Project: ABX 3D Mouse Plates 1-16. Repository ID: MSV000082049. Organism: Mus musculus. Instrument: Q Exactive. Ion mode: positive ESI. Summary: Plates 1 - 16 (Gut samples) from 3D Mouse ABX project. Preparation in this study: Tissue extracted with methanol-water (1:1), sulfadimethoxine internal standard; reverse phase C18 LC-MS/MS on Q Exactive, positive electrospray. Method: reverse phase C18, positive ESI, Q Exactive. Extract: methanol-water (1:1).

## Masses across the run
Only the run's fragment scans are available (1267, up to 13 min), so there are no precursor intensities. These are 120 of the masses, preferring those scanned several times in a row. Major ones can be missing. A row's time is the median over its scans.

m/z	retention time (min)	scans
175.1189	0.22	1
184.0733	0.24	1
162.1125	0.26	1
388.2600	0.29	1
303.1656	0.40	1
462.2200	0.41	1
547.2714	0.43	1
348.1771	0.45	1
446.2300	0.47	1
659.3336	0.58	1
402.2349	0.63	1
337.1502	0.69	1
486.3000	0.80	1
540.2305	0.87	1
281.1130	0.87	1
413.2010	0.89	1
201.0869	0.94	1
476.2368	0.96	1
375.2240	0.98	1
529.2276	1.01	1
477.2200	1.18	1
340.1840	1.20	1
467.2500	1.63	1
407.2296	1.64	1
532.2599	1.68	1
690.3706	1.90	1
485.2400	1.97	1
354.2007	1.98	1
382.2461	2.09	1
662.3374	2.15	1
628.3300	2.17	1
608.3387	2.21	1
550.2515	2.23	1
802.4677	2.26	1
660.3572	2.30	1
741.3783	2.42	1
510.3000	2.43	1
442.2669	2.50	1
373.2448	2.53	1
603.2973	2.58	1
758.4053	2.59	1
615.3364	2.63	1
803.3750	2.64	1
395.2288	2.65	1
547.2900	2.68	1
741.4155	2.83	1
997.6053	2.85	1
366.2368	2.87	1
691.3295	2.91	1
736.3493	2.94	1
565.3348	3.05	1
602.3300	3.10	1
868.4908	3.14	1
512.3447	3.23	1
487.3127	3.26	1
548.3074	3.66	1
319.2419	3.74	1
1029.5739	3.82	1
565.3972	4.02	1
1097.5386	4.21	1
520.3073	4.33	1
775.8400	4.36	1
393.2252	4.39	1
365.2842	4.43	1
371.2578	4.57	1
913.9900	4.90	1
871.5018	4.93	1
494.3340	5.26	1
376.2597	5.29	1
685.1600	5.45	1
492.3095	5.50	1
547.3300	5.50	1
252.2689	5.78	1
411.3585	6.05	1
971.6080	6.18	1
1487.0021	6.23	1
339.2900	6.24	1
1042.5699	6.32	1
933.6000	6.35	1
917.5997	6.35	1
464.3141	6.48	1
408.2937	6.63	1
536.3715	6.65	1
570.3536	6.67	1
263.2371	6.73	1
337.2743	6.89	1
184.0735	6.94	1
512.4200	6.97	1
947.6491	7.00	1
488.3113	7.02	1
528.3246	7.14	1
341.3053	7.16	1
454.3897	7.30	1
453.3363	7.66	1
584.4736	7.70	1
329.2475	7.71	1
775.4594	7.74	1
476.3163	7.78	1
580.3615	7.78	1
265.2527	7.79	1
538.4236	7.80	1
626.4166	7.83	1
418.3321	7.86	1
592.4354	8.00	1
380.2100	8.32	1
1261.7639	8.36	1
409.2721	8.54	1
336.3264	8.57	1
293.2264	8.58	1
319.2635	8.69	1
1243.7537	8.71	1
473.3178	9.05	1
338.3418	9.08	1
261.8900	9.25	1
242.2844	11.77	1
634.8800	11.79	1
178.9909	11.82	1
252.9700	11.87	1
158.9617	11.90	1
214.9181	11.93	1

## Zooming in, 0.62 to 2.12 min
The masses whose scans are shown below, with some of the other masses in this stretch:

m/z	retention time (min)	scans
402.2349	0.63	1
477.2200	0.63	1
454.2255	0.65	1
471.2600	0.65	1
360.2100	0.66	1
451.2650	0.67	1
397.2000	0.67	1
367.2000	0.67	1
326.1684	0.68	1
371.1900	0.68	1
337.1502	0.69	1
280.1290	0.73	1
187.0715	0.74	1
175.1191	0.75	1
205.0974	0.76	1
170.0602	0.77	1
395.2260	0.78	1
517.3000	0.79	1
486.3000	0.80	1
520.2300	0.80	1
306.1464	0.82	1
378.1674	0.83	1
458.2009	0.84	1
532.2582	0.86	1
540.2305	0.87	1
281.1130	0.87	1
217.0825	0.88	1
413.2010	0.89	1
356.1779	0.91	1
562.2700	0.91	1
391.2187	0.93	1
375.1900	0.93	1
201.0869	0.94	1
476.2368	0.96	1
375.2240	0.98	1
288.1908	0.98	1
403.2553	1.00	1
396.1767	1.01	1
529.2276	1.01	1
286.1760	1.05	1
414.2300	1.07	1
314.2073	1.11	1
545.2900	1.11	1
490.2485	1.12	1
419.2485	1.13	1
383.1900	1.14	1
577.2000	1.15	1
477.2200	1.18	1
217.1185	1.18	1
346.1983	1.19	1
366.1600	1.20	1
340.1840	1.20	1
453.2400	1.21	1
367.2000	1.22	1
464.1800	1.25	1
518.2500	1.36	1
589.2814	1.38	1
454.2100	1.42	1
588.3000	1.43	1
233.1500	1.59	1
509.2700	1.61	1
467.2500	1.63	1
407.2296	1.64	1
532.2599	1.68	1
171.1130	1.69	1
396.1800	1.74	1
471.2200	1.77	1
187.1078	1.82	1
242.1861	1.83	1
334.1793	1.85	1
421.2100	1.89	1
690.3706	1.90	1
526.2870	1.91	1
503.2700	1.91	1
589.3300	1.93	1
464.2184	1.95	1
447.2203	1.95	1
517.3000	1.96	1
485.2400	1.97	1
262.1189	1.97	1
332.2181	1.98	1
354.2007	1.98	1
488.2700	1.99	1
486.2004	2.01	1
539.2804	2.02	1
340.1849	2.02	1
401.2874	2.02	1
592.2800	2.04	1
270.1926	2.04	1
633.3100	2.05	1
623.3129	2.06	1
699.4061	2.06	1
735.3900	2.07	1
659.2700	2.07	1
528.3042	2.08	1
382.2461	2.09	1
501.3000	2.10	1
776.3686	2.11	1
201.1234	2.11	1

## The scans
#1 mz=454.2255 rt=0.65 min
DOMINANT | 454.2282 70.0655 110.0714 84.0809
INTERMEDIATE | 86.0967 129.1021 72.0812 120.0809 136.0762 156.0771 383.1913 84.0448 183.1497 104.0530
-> Ion formula probably C18H33N5NaO7+.
Chance of each structure for C18H33N5O7 [M+Na]+: 0.09 CC(C)CC(NC(=O)C(N)CCC(N)=O)C(=O)NC(C)C(=O)NC(C(=O)O)C(C)O (in silico) | 0.04 CCC(C)C(NC(=O)C(N)CCC(N)=O)C(=O)NC(C)C(=O)NC(C(=O)O)C(C)O (in silico) | 0.87 not listed
Assigned peaks: 70.0655 C4H8N+ | 72.0812 C4H10N+ | 84.0448 C4H6NO+ | 84.0809 C5H10N+ | 86.0967 C5H12N+ | 110.0714 C5H8N3+ | 120.0809 C8H10N+ | 136.0762 C8H10NO+ | 156.0771 C6H10N3O2+ | 183.1497 C10H19N2O+ | 383.1913 C15H28N4NaO6+ (C3H5NO lost) | 454.2282 C18H33N5NaO7+ precursor

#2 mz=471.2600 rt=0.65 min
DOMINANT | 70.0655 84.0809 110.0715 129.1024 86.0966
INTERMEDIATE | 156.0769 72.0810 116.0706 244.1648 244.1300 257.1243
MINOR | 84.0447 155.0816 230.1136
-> Small ions: 156.0769 C6H10N3O2+, 155.0816 C7H11N2O2+, 116.0706 C5H10NO2+, 110.0715 C5H8N3+, 86.0966 C5H12N+, 84.0809 C5H10N+, 84.0447 C4H6NO+, 72.0810 C4H10N+, 70.0655 C4H8N+. Often a marker: 110.0715 (histidine immonium), 86.0966 (leucine or isoleucine immonium), 84.0809 (lysine or pipecolate immonium); isomers are possible. Formula candidates: C25H35N4O5+, score 0.12. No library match.

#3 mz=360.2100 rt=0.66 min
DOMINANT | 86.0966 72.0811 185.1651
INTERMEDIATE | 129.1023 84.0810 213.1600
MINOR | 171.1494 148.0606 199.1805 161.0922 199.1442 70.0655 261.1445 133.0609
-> Small ions: 171.1494 C9H19N2O+, 161.0922 C6H13N2O3+, 86.0966 C5H12N+, 84.0810 C5H10N+, 72.0811 C4H10N+, 70.0655 C4H8N+. Often a marker: 86.0966 (leucine or isoleucine immonium), 84.0810 (lysine or pipecolate immonium); isomers are possible. No confident formula. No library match.

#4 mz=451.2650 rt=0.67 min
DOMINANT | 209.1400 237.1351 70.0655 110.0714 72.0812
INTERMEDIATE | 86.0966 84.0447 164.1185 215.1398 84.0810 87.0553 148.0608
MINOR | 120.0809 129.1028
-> C21H35N6O5+; most likely C21H34N6O5 as [M+H]+. No structure assigned.
Chance of each structure for C21H34N6O5 [M+H]+: 0.06 CC(C)C(N)C(=O)NC(Cc1cnc[nH]1)C(=O)N1CCCC1C(=O)NC(C(=O)O)C(C)C (in silico) | 0.04 CC(C)C(N)C(=O)NC(Cc1cnc[nH]1)C(=O)NC(C(=O)N1CCCC1C(=O)O)C(C)C (in silico) | 0.90 not listed
Assigned peaks: 70.0655 C4H8N+ | 72.0812 C4H10N+ | 84.0447 C4H6NO+ | 84.0810 C5H10N+ | 86.0966 C5H12N+ | 87.0553 C3H7N2O+ | 110.0714 C5H8N3+ | 120.0809 C8H10N+ | 148.0608 C5H10NO4+ | 164.1185 C9H14N3+ | 209.1400 C10H17N4O+ | 215.1398 C10H19N2O3+ | 237.1351 C11H17N4O2+

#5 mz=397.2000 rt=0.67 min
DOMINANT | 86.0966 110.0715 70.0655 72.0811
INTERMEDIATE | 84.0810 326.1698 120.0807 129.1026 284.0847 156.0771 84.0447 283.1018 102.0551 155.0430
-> Small ions: 156.0771 C6H10N3O2+, 120.0807 C8H10N+, 110.0715 C5H8N3+, 102.0551 C4H8NO2+, 86.0966 C5H12N+, 84.0810 C5H10N+, 84.0447 C4H6NO+, 72.0811 C4H10N+, 70.0655 C4H8N+. Often a marker: 120.0807 (phenylalanine immonium), 110.0715 (histidine immonium), 86.0966 (leucine or isoleucine immonium); isomers are possible. No confident formula. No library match.

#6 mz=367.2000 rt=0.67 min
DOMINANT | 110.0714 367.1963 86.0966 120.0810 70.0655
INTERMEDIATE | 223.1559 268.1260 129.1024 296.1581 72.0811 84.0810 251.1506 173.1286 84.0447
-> Small ions: 173.1286 C8H17N2O2+, 120.0810 C8H10N+, 110.0714 C5H8N3+, 86.0966 C5H12N+, 84.0810 C5H10N+, 84.0447 C4H6NO+, 72.0811 C4H10N+, 70.0655 C4H8N+. Often a marker: 120.0810 (phenylalanine immonium), 110.0714 (histidine immonium), 86.0966 (leucine or isoleucine immonium); isomers are possible. No confident formula. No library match.

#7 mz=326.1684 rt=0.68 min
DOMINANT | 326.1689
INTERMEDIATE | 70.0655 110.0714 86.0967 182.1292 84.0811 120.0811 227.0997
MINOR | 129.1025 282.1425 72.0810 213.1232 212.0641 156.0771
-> Ion formula probably C13H25N3NaO5+.
Assigned peaks: 70.0655 C4H8N+ | 72.0810 C4H10N+ | 84.0811 C5H10N+ | 86.0967 C5H12N+ | 110.0714 C5H8N3+ | 120.0811 C8H10N+ | 156.0771 C6H10N3O2+ | 182.1292 C9H16N3O+ | 212.0641 C6H11N3NaO4+ | 213.1232 C10H17N2O3+ | 227.0997 C8H16N2NaO4+ (C5H9NO lost) | 282.1425 C11H21N3NaO4+ (C2H4O lost) | 326.1689 C13H25N3NaO5+ precursor

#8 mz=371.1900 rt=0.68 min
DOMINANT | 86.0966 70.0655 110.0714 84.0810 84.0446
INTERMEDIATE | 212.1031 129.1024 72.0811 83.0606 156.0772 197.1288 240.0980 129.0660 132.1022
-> Ion formula probably C14H28N4NaO6+. Another ion of the same compound would help confirm this.
Assigned peaks: 70.0655 C4H8N+ | 72.0811 C4H10N+ | 83.0606 C4H7N2+ | 84.0446 C4H6NO+ | 84.0810 C5H10N+ | 86.0966 C5H12N+ | 110.0714 C5H8N3+ | 129.0660 C5H9N2O2+ | 132.1022 C6H14NO2+ | 156.0772 C6H10N3O2+ | 197.1288 C10H17N2O2+ | 212.1031 C9H14N3O3+

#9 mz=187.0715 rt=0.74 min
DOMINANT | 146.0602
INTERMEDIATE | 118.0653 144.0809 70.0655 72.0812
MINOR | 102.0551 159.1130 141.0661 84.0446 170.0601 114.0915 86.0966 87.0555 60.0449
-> Ion formula probably C7H11N2O4+. The call may need more than this one scan. Some main peaks are unassigned, so the spectrum may be mixed.

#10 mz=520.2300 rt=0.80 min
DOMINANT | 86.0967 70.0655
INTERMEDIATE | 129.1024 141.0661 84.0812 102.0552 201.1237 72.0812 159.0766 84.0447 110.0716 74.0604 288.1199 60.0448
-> Small ions: 159.0766 C6H11N2O3+, 141.0661 C6H9N2O2+, 110.0716 C5H8N3+, 102.0552 C4H8NO2+, 86.0967 C5H12N+, 84.0812 C5H10N+, 84.0447 C4H6NO+, 74.0604 C3H8NO+, 72.0812 C4H10N+, 70.0655 C4H8N+, 60.0448 C2H6NO+. Often a marker: 110.0716 (histidine immonium), 86.0967 (leucine or isoleucine immonium), 84.0812 (lysine or pipecolate immonium); isomers are possible. Formula candidates: C25H34N3O9+, score 0.10. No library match.

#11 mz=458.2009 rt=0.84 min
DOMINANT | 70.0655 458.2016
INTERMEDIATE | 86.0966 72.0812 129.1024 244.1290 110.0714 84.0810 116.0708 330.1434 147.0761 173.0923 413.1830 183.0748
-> C20H29N5NaO6+; most likely C20H29N5O6 as [M+Na]+. No structure assigned. Class: Polypeptides.
Assigned peaks: 70.0655 C4H8N+ | 72.0812 C4H10N+ | 84.0810 C5H10N+ | 86.0966 C5H12N+ | 110.0714 C5H8N3+ | 116.0708 C5H10NO2+ | 147.0761 C5H11N2O3+ | 173.0923 C7H13N2O3+ | 183.0748 C6H12N2NaO3+ | 244.1290 C10H18N3O4+ | 330.1434 C15H21N3NaO4+ | 458.2016 C20H29N5NaO6+ precursor

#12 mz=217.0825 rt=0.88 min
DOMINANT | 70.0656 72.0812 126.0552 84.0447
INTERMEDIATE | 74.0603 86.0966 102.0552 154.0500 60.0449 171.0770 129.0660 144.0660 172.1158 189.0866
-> Composition C8H13N2O5+; not identified further.
Assigned peaks: 60.0449 C2H6NO+ | 70.0656 C4H8N+ | 72.0812 C4H10N+ | 74.0603 C3H8NO+ | 84.0447 C4H6NO+ | 86.0966 C5H12N+ | 102.0552 C4H8NO2+ | 126.0552 C6H8NO2+ (C2H5NO3 lost) | 129.0660 C5H9N2O2+ (C3H4O3 lost) | 144.0660 C6H10NO3+ (C2H3NO2 lost) | 154.0500 C7H8NO3+ (CH5NO2 lost) | 171.0770 C7H11N2O3+ (CH2O2 lost) | 189.0866 C7H13N2O4+ (CO lost)

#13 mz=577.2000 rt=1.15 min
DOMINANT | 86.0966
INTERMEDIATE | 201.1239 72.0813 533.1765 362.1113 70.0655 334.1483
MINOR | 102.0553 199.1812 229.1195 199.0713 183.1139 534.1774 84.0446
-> Small ions: 102.0553 C4H8NO2+, 86.0966 C5H12N+, 84.0446 C4H6NO+, 72.0813 C4H10N+, 70.0655 C4H8N+. Often a marker: 86.0966 (leucine or isoleucine immonium), 70.0655 (proline immonium); isomers are possible. Formula candidates: C22H33N4O14+, score 0.11. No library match.

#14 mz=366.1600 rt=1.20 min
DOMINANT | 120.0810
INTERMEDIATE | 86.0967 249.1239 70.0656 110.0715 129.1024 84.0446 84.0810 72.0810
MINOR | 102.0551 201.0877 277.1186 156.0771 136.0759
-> Small ions: 156.0771 C6H10N3O2+, 136.0759 C8H10NO+, 120.0810 C8H10N+, 110.0715 C5H8N3+, 102.0551 C4H8NO2+, 86.0967 C5H12N+, 84.0810 C5H10N+, 84.0446 C4H6NO+, 72.0810 C4H10N+, 70.0656 C4H8N+. Often a marker: 120.0810 (phenylalanine immonium), 110.0715 (histidine immonium), 86.0967 (leucine or isoleucine immonium); isomers are possible. Formula candidates: C16H24N5O3S+, score 0.20. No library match.

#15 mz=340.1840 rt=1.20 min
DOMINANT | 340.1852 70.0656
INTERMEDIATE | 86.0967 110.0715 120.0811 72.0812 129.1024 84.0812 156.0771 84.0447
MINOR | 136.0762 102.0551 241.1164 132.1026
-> C14H27N3NaO5+; most likely C14H27N3O5 as [M+Na]+. No structure assigned. Another ion of the same compound would help confirm this.
Assigned peaks: 70.0656 C4H8N+ | 72.0812 C4H10N+ | 84.0447 C4H6NO+ | 84.0812 C5H10N+ | 86.0967 C5H12N+ | 102.0551 C4H8NO2+ | 110.0715 C5H8N3+ | 120.0811 C8H10N+ | 132.1026 C6H14NO2+ | 136.0762 C8H10NO+ | 156.0771 C6H10N3O2+ | 241.1164 C9H18N2NaO4+ (C5H9NO lost) | 340.1852 C14H27N3NaO5+ precursor

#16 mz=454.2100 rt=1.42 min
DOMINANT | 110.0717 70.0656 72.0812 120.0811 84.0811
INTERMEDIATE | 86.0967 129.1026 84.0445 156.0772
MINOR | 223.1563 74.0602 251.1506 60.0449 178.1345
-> Small ions: 156.0772 C6H10N3O2+, 120.0811 C8H10N+, 110.0717 C5H8N3+, 86.0967 C5H12N+, 84.0811 C5H10N+, 84.0445 C4H6NO+, 74.0602 C3H8NO+, 72.0812 C4H10N+, 70.0656 C4H8N+, 60.0449 C2H6NO+. Often a marker: 120.0811 (phenylalanine immonium), 110.0717 (histidine immonium), 86.0967 (leucine or isoleucine immonium); isomers are possible. No confident formula. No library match.

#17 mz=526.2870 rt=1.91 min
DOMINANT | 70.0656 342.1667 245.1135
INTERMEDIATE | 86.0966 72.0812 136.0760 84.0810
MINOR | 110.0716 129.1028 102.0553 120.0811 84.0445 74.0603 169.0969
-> [M+H]+ of C24H39N5O8; a weak lead is CCC(C)C(N)C(=O)NC(C)C(=O)N1CCCC1C(=O)N1CCCC1C(=O)NC(CCC(=O)O)C(=O)O or something close to it. Class: Polypeptides.
Chance of each structure for C24H39N5O8 [M+H]+: 0.21 CCC(C)C(N)C(=O)NC(C)C(=O)N1CCCC1C(=O)N1CCCC1C(=O)NC(CCC(=O)O)C(=O)O | 0.03 CC(C)CC(N)C(=O)NC(C)C(=O)N1CCCC1C(=O)N1CCCC1C(=O)NC(CCC(=O)O)C(=O)O (in silico) | 0.76 not listed
Assigned peaks: 70.0656 C4H8N+ | 72.0812 C4H10N+ | 74.0603 C3H8NO+ | 84.0445 C4H6NO+ | 84.0810 C5H10N+ | 86.0966 C5H12N+ | 102.0553 C4H8NO2+ | 110.0716 C5H8N3+ | 120.0811 C8H10N+ | 136.0760 C8H10NO+ | 169.0969 C8H13N2O2+ | 245.1135 C10H17N2O5+ | 342.1667 C15H24N3O6+

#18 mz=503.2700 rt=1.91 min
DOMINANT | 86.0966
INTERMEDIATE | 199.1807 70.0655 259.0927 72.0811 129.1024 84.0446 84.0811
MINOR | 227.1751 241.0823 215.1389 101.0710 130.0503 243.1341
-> Ion formula probably C22H39N4O9+.
Chance of each structure for C22H38N4O9 [M+H]+: 0.14 CC(C)CC(N)C(=O)NC(CC(C)C)C(=O)NC(CCC(=O)O)C(=O)NC(CCC(=O)O)C(=O)O (in silico) | 0.86 not listed
Assigned peaks: 70.0655 C4H8N+ | 72.0811 C4H10N+ | 84.0446 C4H6NO+ | 84.0811 C5H10N+ | 86.0966 C5H12N+ | 101.0710 C4H9N2O+ | 130.0503 C5H8NO3+ | 199.1807 C11H23N2O+ | 215.1389 C10H19N2O3+ | 227.1751 C12H23N2O2+ | 241.0823 C10H13N2O5+ | 243.1341 C11H19N2O4+ | 259.0927 C10H15N2O6+

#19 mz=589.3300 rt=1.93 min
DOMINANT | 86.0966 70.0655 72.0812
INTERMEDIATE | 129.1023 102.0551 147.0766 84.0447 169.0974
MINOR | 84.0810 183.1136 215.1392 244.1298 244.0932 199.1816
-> Ion formula probably C24H45N8O9+. Another ion of the same compound would help confirm this.
Assigned peaks: 70.0655 C4H8N+ | 72.0812 C4H10N+ | 84.0447 C4H6NO+ | 84.0810 C5H10N+ | 86.0966 C5H12N+ | 102.0551 C4H8NO2+ | 147.0766 C5H11N2O3+ | 169.0974 C8H13N2O2+ | 183.1136 C9H15N2O2+ | 199.1816 C11H23N2O+ | 215.1392 C10H19N2O3+ | 244.0932 C9H14N3O5+ | 244.1298 C10H18N3O4+

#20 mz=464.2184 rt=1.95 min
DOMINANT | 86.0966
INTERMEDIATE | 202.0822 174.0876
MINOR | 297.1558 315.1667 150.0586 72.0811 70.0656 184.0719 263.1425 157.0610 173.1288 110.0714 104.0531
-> C18H34N5O7S+; most likely C18H33N5O7S as [M+H]+. No structure assigned. Class: Polypeptides.
Chance of each structure for C18H33N5O7S [M+H]+: 0.10 CCC(C)C(NC(=O)C(CO)NC(=O)C(N)CC(N)=O)C(=O)NC(CCSC)C(=O)O (in silico) | 0.06 CSCCC(NC(=O)C(CC(C)C)NC(=O)C(CO)NC(=O)C(N)CC(N)=O)C(=O)O (in silico) | 0.84 not listed
Assigned peaks: 70.0656 C4H8N+ | 72.0811 C4H10N+ | 86.0966 C5H12N+ | 104.0531 C4H10NS+ | 110.0714 C5H8N3+ | 150.0586 C5H12NO2S+ | 157.0610 C6H9N2O3+ | 173.1288 C8H17N2O2+ | 174.0876 C6H12N3O3+ | 184.0719 C7H10N3O3+ | 202.0822 C7H12N3O4+ | 263.1425 C11H23N2O3S+ | 297.1558 C13H21N4O4+ | 315.1667 C13H23N4O5+

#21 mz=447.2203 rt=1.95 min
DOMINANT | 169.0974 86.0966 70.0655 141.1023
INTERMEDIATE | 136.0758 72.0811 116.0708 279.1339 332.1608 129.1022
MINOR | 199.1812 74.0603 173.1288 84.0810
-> Ion formula probably C20H32N4NaO6+. Another ion of the same compound would help confirm this.
Assigned peaks: 70.0655 C4H8N+ | 72.0811 C4H10N+ | 74.0603 C3H8NO+ | 84.0810 C5H10N+ | 86.0966 C5H12N+ | 116.0708 C5H10NO2+ | 136.0758 C8H10NO+ | 141.1023 C7H13N2O+ | 169.0974 C8H13N2O2+ | 173.1288 C8H17N2O2+ | 199.1812 C11H23N2O+ | 279.1339 C14H19N2O4+ | 332.1608 C17H22N3O4+

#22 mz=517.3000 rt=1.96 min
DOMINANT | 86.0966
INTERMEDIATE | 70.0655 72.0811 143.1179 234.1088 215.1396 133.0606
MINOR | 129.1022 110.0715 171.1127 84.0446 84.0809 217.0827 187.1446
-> Ion formula probably C22H41N6O8+.
Assigned peaks: 70.0655 C4H8N+ | 72.0811 C4H10N+ | 84.0446 C4H6NO+ | 84.0809 C5H10N+ | 86.0966 C5H12N+ | 110.0715 C5H8N3+ | 133.0606 C4H9N2O3+ | 143.1179 C7H15N2O+ | 171.1127 C8H15N2O2+ | 187.1446 C9H19N2O2+ | 215.1396 C10H19N2O3+ | 234.1088 C8H16N3O5+

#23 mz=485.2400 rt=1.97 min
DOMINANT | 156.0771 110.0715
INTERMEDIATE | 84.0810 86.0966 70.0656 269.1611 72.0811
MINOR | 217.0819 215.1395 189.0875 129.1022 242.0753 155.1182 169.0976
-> Small ions: 169.0976 C8H13N2O2+, 156.0771 C6H10N3O2+, 155.1182 C8H15N2O+, 110.0715 C5H8N3+, 86.0966 C5H12N+, 84.0810 C5H10N+, 72.0811 C4H10N+, 70.0656 C4H8N+. Often a marker: 110.0715 (histidine immonium), 86.0966 (leucine or isoleucine immonium), 84.0810 (lysine or pipecolate immonium); isomers are possible. Formula candidates: C25H33N4O6+, score 0.32. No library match.

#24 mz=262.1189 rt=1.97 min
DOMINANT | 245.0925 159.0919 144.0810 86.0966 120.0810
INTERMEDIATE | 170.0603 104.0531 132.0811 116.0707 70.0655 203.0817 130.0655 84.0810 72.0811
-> Composition C13H16N3O3+; not identified further. Class: Carboxylic acids and derivatives. May be an in-source fragment.
Assigned peaks: 70.0655 C4H8N+ | 72.0811 C4H10N+ | 84.0810 C5H10N+ | 86.0966 C5H12N+ | 116.0707 C5H10NO2+ | 120.0810 C8H10N+ | 130.0655 C9H8N+ | 132.0811 C9H10N+ | 144.0810 C10H10N+ | 159.0919 C10H11N2+ | 170.0603 C11H8NO+ (C2H8N2O2 lost) | 203.0817 C11H11N2O2+ (C2H5NO lost) | 245.0925 C13H13N2O3+ (NH3 lost)

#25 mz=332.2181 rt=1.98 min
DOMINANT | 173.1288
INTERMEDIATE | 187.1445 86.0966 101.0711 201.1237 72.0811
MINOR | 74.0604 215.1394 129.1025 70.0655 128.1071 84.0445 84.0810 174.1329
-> C15H30N3O5+; most likely C15H29N3O5 as [M+H]+. No structure assigned.
Chance of each structure for C15H29N3O5 [M+H]+: 0.20 Thr-Val-Leu, CC(C)CC(NC(=O)C(NC(=O)C(N)C(C)O)C(C)C)C(=O)O | 0.14 Thr-Val-Ile, CCC(C)C(NC(=O)C(NC(=O)C(N)C(C)O)C(C)C)C(=O)O | 0.66 not listed
Assigned peaks: 70.0655 C4H8N+ | 72.0811 C4H10N+ | 74.0604 C3H8NO+ | 84.0445 C4H6NO+ | 86.0966 C5H12N+ | 101.0711 C4H9N2O+ | 128.1071 C7H14NO+ | 173.1288 C8H17N2O2+ | 187.1445 C9H19N2O2+ | 201.1237 C9H17N2O3+ | 215.1394 C10H19N2O3+

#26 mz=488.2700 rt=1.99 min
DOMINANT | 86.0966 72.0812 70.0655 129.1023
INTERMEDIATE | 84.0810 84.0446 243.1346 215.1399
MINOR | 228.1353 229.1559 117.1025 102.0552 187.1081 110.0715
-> Ion formula probably C21H38N5O8+.
Assigned peaks: 70.0655 C4H8N+ | 72.0812 C4H10N+ | 84.0446 C4H6NO+ | 84.0810 C5H10N+ | 86.0966 C5H12N+ | 102.0552 C4H8NO2+ | 110.0715 C5H8N3+ | 117.1025 C5H13N2O+ | 187.1081 C8H15N2O3+ | 215.1399 C10H19N2O3+ | 228.1353 C10H18N3O3+ | 229.1559 C11H21N2O3+ | 243.1346 C11H19N2O4+

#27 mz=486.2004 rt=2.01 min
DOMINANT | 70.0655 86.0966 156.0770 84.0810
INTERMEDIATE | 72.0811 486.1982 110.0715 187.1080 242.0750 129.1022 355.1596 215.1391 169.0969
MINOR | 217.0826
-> Appears at about the same time as scan 20, and the two masses fit one molecule, C18H33N5O7S, as [M+H]+ there and [M+Na]+ here. That would make the ion C18H33N5NaO7S+.
Assigned peaks: 70.0655 C4H8N+ | 72.0811 C4H10N+ | 84.0810 C5H10N+ | 86.0966 C5H12N+ | 110.0715 C5H8N3+ | 156.0770 C6H10N3O2+ | 169.0969 C8H13N2O2+ | 187.1080 C8H15N2O3+ | 215.1391 C10H19N2O3+ | 217.0826 C8H13N2O5+ | 355.1596 C13H24N4NaO6+ | 486.1982 C18H33N5NaO7S+ precursor

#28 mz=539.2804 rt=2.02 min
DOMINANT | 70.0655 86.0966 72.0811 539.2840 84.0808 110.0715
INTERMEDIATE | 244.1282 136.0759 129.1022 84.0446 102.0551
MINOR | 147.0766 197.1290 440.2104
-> Small ions: 147.0766 C5H11N2O3+, 136.0759 C8H10NO+, 110.0715 C5H8N3+, 102.0551 C4H8NO2+, 86.0966 C5H12N+, 84.0808 C5H10N+, 84.0446 C4H6NO+, 72.0811 C4H10N+, 70.0655 C4H8N+. Often a marker: 136.0759 (tyrosine immonium), 110.0715 (histidine immonium), 86.0966 (leucine or isoleucine immonium); isomers are possible. Formula candidates: C28H39N6O3S+, score 0.13. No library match.

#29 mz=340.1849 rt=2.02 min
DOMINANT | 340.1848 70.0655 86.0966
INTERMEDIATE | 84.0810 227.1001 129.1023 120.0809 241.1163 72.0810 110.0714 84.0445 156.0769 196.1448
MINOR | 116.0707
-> C14H27N3NaO5+; most likely C14H27N3O5 as [M+Na]+. No structure assigned.
Assigned peaks: 70.0655 C4H8N+ | 72.0810 C4H10N+ | 84.0445 C4H6NO+ | 84.0810 C5H10N+ | 86.0966 C5H12N+ | 110.0714 C5H8N3+ | 116.0707 C5H10NO2+ | 120.0809 C8H10N+ | 156.0769 C6H10N3O2+ | 196.1448 C10H18N3O+ | 227.1001 C8H16N2NaO4+ | 241.1163 C9H18N2NaO4+ (C5H9NO lost) | 340.1848 C14H27N3NaO5+ precursor

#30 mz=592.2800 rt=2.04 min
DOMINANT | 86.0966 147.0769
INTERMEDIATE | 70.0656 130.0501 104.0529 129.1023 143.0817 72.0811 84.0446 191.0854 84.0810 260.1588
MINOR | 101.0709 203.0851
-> Small ions: 147.0769 C5H11N2O3+, 143.0817 C6H11N2O2+, 130.0501 C5H8NO3+, 101.0709 C4H9N2O+, 86.0966 C5H12N+, 84.0810 C5H10N+, 84.0446 C4H6NO+, 72.0811 C4H10N+, 70.0656 C4H8N+. Often a marker: 86.0966 (leucine or isoleucine immonium), 84.0810 (lysine or pipecolate immonium), 84.0446 (glutamate or glutamine fragment); isomers are possible. Formula candidates: C28H42N5O7S+, score 0.19. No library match.

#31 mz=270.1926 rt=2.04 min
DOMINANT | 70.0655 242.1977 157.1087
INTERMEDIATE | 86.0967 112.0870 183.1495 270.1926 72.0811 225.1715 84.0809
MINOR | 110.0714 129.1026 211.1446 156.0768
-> Ion formula probably C12H24N5O2+. Class: Carboxylic acids and derivatives.
Assigned peaks: 70.0655 C4H8N+ | 72.0811 C4H10N+ | 84.0809 C5H10N+ | 86.0967 C5H12N+ | 110.0714 C5H8N3+ | 112.0870 C5H10N3+ | 156.0768 C6H10N3O2+ | 157.1087 C6H13N4O+ | 183.1495 C10H19N2O+ (C2H5N3O lost) | 211.1446 C11H19N2O2+ (CH5N3 lost) | 225.1715 C11H21N4O+ (CH3NO lost) | 242.1977 C11H24N5O+ (CO lost) | 270.1926 C12H24N5O2+ precursor

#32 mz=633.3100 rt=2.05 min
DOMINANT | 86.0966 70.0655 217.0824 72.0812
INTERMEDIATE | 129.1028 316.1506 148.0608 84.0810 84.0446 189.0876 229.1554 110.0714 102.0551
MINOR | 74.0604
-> Ion formula probably C26H45N6O12+.
Assigned peaks: 70.0655 C4H8N+ | 72.0812 C4H10N+ | 74.0604 C3H8NO+ | 84.0446 C4H6NO+ | 84.0810 C5H10N+ | 86.0966 C5H12N+ | 102.0551 C4H8NO2+ | 110.0714 C5H8N3+ | 148.0608 C5H10NO4+ | 189.0876 C7H13N2O4+ | 217.0824 C8H13N2O5+ | 229.1554 C11H21N2O3+ | 316.1506 C13H22N3O6+

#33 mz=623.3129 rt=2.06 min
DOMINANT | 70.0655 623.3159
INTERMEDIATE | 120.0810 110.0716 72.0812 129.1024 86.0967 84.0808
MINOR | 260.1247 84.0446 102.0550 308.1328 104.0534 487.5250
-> Small ions: 120.0810 C8H10N+, 110.0716 C5H8N3+, 102.0550 C4H8NO2+, 86.0967 C5H12N+, 84.0808 C5H10N+, 84.0446 C4H6NO+, 72.0812 C4H10N+, 70.0655 C4H8N+. Often a marker: 120.0810 (phenylalanine immonium), 110.0716 (histidine immonium), 86.0967 (leucine or isoleucine immonium); isomers are possible. No confident formula. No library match.

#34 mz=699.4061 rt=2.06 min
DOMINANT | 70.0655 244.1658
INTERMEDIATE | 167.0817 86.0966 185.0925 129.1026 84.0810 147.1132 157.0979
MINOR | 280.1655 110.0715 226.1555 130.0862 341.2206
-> Ion formula probably C31H55N8O10+.
Assigned peaks: 70.0655 C4H8N+ | 84.0810 C5H10N+ | 86.0966 C5H12N+ | 110.0715 C5H8N3+ | 130.0862 C6H12NO2+ | 147.1132 C6H15N2O2+ | 157.0979 C7H13N2O2+ | 167.0817 C8H11N2O2+ | 185.0925 C8H13N2O3+ | 226.1555 C11H20N3O2+ | 244.1658 C11H22N3O3+ | 280.1655 C14H22N3O3+ | 341.2206 C17H25N8+

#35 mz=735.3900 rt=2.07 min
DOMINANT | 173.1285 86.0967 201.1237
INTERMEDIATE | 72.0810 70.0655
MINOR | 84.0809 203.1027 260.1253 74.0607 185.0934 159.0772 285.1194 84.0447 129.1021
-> Small ions: 159.0772 C6H11N2O3+, 86.0967 C5H12N+, 84.0809 C5H10N+, 84.0447 C4H6NO+, 74.0607 C3H8NO+, 72.0810 C4H10N+, 70.0655 C4H8N+. Often a marker: 86.0967 (leucine or isoleucine immonium), 70.0655 (proline immonium); isomers are possible. No confident formula. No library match.

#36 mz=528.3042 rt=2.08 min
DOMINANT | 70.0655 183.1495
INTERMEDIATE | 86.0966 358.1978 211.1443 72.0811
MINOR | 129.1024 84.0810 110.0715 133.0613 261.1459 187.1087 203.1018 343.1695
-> Ion formula probably C24H42N5O8+.
Assigned peaks: 70.0655 C4H8N+ | 72.0811 C4H10N+ | 84.0810 C5H10N+ | 86.0966 C5H12N+ | 110.0715 C5H8N3+ | 133.0613 C4H9N2O3+ | 183.1495 C10H19N2O+ | 187.1087 C8H15N2O3+ | 211.1443 C11H19N2O2+ | 261.1459 C11H21N2O5+ | 358.1978 C16H28N3O6+

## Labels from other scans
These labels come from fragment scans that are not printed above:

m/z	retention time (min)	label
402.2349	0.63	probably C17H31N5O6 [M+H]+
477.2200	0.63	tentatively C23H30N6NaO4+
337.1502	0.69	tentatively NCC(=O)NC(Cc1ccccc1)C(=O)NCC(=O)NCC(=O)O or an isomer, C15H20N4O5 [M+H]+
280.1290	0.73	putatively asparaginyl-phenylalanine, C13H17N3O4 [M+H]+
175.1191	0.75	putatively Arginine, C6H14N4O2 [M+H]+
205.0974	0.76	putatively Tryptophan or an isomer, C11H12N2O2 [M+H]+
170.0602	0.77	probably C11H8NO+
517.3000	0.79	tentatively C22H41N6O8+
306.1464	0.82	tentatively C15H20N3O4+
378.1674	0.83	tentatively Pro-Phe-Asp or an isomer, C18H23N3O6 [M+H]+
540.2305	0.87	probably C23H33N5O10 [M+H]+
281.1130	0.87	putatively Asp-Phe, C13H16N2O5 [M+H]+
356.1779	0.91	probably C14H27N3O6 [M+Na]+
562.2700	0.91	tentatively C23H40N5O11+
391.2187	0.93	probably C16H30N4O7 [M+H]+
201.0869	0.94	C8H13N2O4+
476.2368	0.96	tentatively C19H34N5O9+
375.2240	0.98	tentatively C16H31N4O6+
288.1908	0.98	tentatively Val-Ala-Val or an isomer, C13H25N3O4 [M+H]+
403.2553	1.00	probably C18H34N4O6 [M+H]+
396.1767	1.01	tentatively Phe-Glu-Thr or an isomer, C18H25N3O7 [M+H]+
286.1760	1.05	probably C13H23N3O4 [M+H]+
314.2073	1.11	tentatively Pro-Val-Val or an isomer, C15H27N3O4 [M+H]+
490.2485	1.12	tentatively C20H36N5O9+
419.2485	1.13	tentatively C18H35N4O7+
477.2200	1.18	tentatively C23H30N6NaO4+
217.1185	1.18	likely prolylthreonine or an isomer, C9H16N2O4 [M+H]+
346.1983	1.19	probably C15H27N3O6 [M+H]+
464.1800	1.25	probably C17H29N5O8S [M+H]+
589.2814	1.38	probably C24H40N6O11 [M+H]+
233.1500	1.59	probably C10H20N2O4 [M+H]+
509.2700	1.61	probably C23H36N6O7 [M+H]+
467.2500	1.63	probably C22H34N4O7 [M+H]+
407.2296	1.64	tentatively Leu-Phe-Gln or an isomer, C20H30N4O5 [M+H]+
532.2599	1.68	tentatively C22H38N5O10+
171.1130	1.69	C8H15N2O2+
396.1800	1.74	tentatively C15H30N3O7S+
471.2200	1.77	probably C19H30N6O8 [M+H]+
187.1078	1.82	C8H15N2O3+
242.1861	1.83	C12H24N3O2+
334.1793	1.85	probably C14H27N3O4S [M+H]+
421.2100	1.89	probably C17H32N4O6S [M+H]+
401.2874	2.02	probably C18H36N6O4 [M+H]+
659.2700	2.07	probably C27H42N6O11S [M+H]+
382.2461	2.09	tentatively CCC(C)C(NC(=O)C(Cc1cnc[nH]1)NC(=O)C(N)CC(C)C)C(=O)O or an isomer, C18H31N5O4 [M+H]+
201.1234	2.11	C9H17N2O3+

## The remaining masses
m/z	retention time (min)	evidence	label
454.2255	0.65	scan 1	tentatively C18H33N5NaO7+
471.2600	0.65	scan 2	unassigned
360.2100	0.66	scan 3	unassigned
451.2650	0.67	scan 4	probably C21H34N6O5 [M+H]+
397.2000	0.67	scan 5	unassigned
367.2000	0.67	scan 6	unassigned
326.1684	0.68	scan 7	tentatively C13H25N3NaO5+
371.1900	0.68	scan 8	tentatively C14H28N4NaO6+
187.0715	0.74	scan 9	tentatively C7H11N2O4+ (the spectrum may be mixed)
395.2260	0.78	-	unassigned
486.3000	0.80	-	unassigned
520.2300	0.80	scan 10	unassigned
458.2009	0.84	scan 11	probably C20H29N5O6 [M+Na]+
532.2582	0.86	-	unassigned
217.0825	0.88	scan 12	C8H13N2O5+
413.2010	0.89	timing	probably [M+Na]+ of the molecule that gives 391.2187 (C16H30N4O7)
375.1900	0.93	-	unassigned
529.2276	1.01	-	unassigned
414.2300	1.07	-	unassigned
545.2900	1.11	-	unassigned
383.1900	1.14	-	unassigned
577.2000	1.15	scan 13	unassigned
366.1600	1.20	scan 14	unassigned
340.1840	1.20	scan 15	probably C14H27N3O5 [M+Na]+
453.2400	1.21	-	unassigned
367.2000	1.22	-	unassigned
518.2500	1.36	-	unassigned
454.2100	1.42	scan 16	unassigned
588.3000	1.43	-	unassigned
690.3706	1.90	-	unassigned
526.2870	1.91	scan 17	tentatively CCC(C)C(N)C(=O)NC(C)C(=O)N1CCCC1C(=O)N1CCCC1C(=O)NC(CCC(=O)O)C(=O)O or an isomer, C24H39N5O8 [M+H]+
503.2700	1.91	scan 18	tentatively C22H39N4O9+
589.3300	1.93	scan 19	tentatively C24H45N8O9+
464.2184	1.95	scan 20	probably C18H33N5O7S [M+H]+
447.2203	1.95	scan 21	tentatively C20H32N4NaO6+
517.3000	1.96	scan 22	tentatively C22H41N6O8+
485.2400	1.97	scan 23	unassigned
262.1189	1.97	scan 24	C13H16N3O3+
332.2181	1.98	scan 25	probably C15H29N3O5 [M+H]+
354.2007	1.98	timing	probably [M+Na]+ of the molecule that gives 332.2181 (C15H29N3O5)
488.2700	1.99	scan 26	tentatively C21H38N5O8+
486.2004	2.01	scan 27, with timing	probably [M+Na]+ of the molecule that gives 464.2184 (C18H33N5O7S)
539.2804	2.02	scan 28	unassigned
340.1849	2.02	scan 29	probably C14H27N3O5 [M+Na]+
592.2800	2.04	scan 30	unassigned
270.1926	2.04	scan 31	tentatively C12H24N5O2+
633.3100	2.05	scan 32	tentatively C26H45N6O12+
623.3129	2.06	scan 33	unassigned
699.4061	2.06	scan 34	tentatively C31H55N8O10+
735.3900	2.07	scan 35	unassigned
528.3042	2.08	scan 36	tentatively C24H42N5O8+
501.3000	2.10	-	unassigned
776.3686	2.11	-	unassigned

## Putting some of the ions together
- At 0.93 min, 2 masses probably come from one molecule, C16H30N4O7: 391.2187 [M+H]+ and 413.2010 [M+Na]+.
- At 1.95 min, 2 masses probably come from one molecule, C18H33N5O7S: 464.2184 [M+H]+ and 486.2004 [M+Na]+.
- At 1.98 min, 2 masses probably come from one molecule, C15H29N3O5: 332.2181 [M+H]+ and 354.2007 [M+Na]+.